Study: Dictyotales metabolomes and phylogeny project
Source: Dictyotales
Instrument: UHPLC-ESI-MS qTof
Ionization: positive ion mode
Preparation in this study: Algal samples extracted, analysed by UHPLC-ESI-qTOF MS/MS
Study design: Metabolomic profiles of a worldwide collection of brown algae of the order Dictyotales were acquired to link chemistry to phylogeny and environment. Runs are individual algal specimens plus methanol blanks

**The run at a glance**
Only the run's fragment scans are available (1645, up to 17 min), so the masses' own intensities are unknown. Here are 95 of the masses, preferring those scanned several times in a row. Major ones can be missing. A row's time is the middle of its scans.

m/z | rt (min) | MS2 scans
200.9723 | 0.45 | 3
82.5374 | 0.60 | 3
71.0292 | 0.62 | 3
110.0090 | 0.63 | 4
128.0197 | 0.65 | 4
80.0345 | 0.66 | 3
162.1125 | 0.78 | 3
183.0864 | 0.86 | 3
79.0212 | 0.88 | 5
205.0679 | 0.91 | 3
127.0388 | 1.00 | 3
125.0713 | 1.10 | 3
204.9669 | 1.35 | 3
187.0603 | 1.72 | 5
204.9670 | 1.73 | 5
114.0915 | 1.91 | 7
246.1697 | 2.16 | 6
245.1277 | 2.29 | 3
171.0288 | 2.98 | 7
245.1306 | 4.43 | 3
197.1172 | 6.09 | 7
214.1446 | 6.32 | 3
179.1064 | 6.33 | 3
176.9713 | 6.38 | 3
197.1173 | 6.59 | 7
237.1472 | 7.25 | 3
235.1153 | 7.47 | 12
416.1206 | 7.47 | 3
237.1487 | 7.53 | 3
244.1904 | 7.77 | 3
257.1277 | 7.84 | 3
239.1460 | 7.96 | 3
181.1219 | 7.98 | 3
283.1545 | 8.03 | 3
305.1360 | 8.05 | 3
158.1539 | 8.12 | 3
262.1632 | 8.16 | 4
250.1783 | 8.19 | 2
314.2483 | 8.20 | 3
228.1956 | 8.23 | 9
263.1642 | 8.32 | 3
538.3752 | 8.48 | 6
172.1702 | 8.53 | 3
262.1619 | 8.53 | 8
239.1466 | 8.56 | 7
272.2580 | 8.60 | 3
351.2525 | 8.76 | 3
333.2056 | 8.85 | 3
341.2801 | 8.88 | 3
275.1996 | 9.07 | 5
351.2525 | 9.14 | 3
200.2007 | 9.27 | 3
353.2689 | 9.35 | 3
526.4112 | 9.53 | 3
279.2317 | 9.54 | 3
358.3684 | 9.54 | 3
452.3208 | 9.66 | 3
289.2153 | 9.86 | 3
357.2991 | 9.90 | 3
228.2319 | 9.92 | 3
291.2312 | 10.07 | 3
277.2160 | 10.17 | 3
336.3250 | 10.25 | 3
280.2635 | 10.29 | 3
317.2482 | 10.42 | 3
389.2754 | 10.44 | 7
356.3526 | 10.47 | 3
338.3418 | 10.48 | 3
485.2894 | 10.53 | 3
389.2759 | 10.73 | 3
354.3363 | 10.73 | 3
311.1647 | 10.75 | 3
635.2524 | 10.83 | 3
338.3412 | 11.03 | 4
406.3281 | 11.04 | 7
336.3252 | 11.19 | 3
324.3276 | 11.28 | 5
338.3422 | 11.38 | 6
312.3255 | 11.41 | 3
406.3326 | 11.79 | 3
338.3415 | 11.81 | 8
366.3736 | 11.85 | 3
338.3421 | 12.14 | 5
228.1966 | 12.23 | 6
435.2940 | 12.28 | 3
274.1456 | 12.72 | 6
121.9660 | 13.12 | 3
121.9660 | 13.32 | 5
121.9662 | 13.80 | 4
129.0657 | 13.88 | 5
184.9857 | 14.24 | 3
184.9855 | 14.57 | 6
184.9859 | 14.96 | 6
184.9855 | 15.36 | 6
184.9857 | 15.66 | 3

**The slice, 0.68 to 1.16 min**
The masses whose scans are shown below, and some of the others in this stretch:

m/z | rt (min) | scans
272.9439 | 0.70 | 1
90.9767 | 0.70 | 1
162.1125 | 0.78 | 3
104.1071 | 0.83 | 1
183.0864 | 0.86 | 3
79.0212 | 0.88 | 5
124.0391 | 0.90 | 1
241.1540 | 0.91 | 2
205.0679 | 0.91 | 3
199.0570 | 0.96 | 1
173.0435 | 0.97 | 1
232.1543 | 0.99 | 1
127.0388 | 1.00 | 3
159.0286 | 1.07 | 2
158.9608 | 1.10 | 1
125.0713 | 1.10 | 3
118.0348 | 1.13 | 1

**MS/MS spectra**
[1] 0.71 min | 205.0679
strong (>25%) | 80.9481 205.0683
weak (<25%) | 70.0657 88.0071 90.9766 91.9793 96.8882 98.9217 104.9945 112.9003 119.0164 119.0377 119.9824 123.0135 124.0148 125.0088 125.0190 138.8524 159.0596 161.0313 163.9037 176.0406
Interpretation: Tentative composition C6H14NaO6+. A better scan would help confirm this.

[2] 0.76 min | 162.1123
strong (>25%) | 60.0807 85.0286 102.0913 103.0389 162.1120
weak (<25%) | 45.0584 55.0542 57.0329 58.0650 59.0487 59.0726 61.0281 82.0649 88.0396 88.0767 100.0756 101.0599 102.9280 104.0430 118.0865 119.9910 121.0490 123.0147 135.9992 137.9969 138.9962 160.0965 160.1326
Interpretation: Ion formula C7H16NO3+; adduct and structure open. (p = 1.00).
Peaks:
  55.0542 = C4H7+
  57.0329 = C3H5O+
  58.0650 = C3H8N+
  59.0487 = C3H7O+
  60.0807 = C3H10N+
  61.0281 = C2H5O2+
  85.0286 = C4H5O2+
  100.0756 = C5H10NO+ (C2H6O2 lost)
  101.0599 = C5H9O2+ (C2H7NO lost)
  102.0913 = C5H12NO+ (C2H4O2 lost)
  103.0389 = C4H7O3+ (C3H9N lost)
  118.0865 = C5H12NO2+ (C2H4O lost)
  162.1120 = C7H16NO3+ (precursor)

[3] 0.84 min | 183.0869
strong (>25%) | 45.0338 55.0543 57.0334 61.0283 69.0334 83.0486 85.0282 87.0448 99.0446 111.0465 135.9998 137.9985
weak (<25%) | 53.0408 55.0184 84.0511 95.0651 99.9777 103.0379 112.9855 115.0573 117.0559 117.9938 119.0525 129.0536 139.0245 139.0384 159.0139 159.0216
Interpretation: Low-mass fragments fit 61.0283 C2H5O2+, 45.0338 C2H5O+. Candidate ion formulas, none certain: C7H11N4O2+, score 0.23.

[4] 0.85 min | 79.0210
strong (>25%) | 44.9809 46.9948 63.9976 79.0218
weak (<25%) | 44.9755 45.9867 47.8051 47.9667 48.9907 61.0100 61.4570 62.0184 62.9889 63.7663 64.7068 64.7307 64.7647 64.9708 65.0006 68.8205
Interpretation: Ion formula C2H7OS+; adduct and structure open. (p = 0.93). Likely class: Sulfoxides.
Peaks:
  46.9948 = CH3S+ (CH4O lost)
  61.0100 = C2H5S+ (H2O lost)
  79.0218 = C2H7OS+ (precursor)

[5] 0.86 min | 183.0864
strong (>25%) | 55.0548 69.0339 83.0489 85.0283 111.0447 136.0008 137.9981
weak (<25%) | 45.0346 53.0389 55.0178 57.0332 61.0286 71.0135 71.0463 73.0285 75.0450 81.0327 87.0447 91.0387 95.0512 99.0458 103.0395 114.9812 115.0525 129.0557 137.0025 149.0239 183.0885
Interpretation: C6H15O6+; most likely C6H14O6 as [M+H]+. No structure assigned. (p = 0.98).
Structure candidates for C6H14O6 [M+H]+, most likely first:
  Mannitol, OCC(O)C(O)C(O)C(O)CO: 23%
  3-[(1S)-1,2-dihydroxyethoxy]butane-1,2,4-triol, OCC(O)OC(CO)C(O)CO: 4%
  something else: 73%
Peaks:
  53.0389 = C4H5+
  55.0178 = C3H3O+
  55.0548 = C4H7+
  57.0332 = C3H5O+
  61.0286 = C2H5O2+
  69.0339 = C4H5O+
  71.0135 = C3H3O2+
  73.0285 = C3H5O2+
  75.0450 = C3H7O2+
  81.0327 = C5H5O+
  83.0489 = C5H7O+
  85.0283 = C4H5O2+
  87.0447 = C4H7O2+
  91.0387 = C3H7O3+ (C3H8O3 lost)
  103.0395 = C4H7O3+
  111.0447 = C6H7O2+

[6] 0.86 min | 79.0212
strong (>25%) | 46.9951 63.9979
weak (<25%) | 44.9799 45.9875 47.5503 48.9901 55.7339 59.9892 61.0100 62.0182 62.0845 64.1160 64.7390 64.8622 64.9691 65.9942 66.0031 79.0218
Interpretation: Ion formula C2H7OS+; adduct and structure open. (p = 0.93). Likely class: Sulfoxides.
Peaks:
  44.9799 = CHS+
  46.9951 = CH3S+ (CH4O lost)
  61.0100 = C2H5S+ (H2O lost)
  79.0218 = C2H7OS+ (precursor)

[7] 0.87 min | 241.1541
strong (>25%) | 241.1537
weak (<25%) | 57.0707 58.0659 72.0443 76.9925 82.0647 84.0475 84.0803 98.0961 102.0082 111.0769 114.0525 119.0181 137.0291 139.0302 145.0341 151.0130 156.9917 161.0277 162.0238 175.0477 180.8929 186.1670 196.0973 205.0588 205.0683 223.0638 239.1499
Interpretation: Ion formula C12H21N2O3+; adduct and structure open.

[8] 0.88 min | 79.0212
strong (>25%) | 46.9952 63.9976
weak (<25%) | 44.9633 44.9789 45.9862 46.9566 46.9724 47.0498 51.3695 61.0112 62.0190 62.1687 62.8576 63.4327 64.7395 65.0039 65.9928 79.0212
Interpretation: Ion formula C2H7OS+; adduct and structure open. (p = 0.93). Likely class: Sulfoxides.
Peaks:
  44.9789 = CHS+
  46.9952 = CH3S+ (CH4O lost)
  47.0498 = C2H7O+ (S lost)
  61.0112 = C2H5S+ (H2O lost)
  79.0212 = C2H7OS+ (precursor)

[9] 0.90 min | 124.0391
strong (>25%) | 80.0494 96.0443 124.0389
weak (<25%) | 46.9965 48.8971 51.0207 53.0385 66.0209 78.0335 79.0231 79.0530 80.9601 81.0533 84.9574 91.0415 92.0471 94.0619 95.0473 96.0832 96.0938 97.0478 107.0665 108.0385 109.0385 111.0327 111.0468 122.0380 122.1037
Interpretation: Ion formula C6H6NO2+; adduct and structure open. Possibly formed in the source. (p = 0.91).
Peaks:
  53.0385 = C4H5+ (C2HNO2 lost)
  78.0335 = C5H4N+ (CH2O2 lost)
  80.0494 = C5H6N+ (CO2 lost)
  96.0443 = C5H6NO+ (CO lost)
  124.0389 = C6H6NO2+ (precursor)

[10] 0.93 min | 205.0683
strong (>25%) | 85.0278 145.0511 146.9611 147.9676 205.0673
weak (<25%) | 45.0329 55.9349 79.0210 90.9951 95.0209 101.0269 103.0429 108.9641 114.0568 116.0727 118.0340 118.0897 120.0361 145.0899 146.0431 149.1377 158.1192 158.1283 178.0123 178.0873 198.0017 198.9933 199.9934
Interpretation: Comes out with scan 5, and together they fit one molecule, C6H14O6, as [M+H]+ there and [M+Na]+ here. So this ion is probably C6H14NaO6+.

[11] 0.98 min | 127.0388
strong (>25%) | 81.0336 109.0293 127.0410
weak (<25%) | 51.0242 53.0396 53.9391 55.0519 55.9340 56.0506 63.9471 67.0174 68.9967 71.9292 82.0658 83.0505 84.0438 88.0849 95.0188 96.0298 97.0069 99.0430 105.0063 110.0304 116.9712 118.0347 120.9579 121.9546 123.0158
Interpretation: Losses from the precursor: H2O to 109.0293, CO to 99.0430, CH2O2 to 81.0336, C2H2O3 to 53.0396. Low-mass fragments fit 109.0293 C6H5O2+, 81.0336 C5H5O+.

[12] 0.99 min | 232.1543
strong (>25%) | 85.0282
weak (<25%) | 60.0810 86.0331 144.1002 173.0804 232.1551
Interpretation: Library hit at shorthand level: CAR 4:0 | C11H21NO4 | [M+H]+. Branching and the place of the chain on the backbone are not determined. Compound class: acylcarnitine.
Peaks:
  60.0810 = C3H10N+
  85.0282 = C4H5O2+
  173.0804 = C8H13O4+ (C3H9N lost)
  232.1551 = C11H22NO4+ (precursor)

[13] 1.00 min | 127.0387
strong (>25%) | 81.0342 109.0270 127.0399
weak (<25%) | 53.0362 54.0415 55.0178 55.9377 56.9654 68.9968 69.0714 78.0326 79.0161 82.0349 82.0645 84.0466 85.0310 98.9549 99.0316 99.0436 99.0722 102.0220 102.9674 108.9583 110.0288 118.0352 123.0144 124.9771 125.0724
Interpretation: Ion formula C6H7O3+; adduct and structure open.

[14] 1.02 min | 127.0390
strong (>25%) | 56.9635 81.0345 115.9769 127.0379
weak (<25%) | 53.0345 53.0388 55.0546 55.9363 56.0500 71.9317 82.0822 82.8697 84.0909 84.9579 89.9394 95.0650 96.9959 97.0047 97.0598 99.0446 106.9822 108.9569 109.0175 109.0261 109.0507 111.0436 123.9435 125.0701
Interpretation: Ion formula C6H7O3+; adduct and structure open. Some main peaks are unassigned, so the spectrum may be mixed.

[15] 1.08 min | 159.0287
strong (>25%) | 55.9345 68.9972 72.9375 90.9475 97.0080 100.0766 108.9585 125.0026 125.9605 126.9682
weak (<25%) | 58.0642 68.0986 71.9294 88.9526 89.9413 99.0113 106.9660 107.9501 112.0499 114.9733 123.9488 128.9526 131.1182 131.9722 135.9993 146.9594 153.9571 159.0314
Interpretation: Unassigned.

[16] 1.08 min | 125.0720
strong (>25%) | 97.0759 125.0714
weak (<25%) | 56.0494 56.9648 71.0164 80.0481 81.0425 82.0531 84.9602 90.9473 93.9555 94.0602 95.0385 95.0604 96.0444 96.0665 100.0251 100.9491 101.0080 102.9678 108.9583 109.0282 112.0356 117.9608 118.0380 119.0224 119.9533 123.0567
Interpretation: Low-mass fragments fit 97.0759 C5H9N2+, 95.0604 C5H7N2+, 56.0494 C3H6N+.

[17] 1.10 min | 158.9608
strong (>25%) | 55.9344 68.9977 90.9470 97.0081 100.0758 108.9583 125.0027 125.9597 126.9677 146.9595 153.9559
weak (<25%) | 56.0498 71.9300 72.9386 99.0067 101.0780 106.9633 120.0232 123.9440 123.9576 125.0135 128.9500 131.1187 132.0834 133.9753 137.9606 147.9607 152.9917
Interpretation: Likely inorganic or metal-containing ion. A better scan would help confirm this. (p = 0.78)

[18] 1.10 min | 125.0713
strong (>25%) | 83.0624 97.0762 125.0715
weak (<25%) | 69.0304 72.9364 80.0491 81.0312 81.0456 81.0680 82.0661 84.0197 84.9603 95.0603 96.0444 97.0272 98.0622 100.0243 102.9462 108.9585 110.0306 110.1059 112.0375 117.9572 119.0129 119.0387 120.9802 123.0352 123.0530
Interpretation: C6H9N2O+; most likely C6H8N2O as [M+H]+. No structure assigned. A better scan would help confirm this. (p = 0.76).
Peaks:
  80.0491 = C5H6N+ (CH3NO lost)
  81.0456 = C4H5N2+ (C2H4O lost)
  95.0603 = C5H7N2+ (CH2O lost)
  96.0444 = C5H6NO+ (CH3N lost)
  97.0762 = C5H9N2+ (CO lost)
  125.0715 = C6H9N2O+ (precursor)

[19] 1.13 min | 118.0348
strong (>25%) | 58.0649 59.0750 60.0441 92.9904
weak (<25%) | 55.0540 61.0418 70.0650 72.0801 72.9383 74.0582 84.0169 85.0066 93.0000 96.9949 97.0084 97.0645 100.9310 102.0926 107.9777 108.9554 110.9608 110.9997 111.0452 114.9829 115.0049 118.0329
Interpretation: No annotation.

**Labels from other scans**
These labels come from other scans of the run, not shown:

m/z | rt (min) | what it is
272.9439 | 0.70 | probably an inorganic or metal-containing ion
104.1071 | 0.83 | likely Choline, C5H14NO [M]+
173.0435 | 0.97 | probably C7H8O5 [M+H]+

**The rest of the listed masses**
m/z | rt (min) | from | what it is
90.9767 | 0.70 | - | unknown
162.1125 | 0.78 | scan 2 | C7H16NO3+
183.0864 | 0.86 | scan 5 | probably C6H14O6 [M+H]+
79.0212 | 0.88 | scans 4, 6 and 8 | C2H7OS+
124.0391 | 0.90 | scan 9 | probably C6H6NO2+
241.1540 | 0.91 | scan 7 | probably C12H21N2O3+
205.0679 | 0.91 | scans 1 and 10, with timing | probably [M+Na]+ of the molecule that gives 183.0864 (C6H14O6)
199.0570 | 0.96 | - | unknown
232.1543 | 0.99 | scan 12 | putatively CAR 4:0, C11H21NO4 [M+H]+
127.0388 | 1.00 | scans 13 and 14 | probably C6H7O3+
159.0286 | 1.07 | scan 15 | unknown
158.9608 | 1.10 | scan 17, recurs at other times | probably an inorganic or metal-containing ion (perhaps background, or a peak's tail)
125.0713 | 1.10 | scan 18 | probably C6H8N2O [M+H]+
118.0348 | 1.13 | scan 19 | unknown

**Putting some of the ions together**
- At 0.86 min, 2 masses probably come from one molecule, C6H14O6: 183.0864 [M+H]+ and 205.0679 [M+Na]+.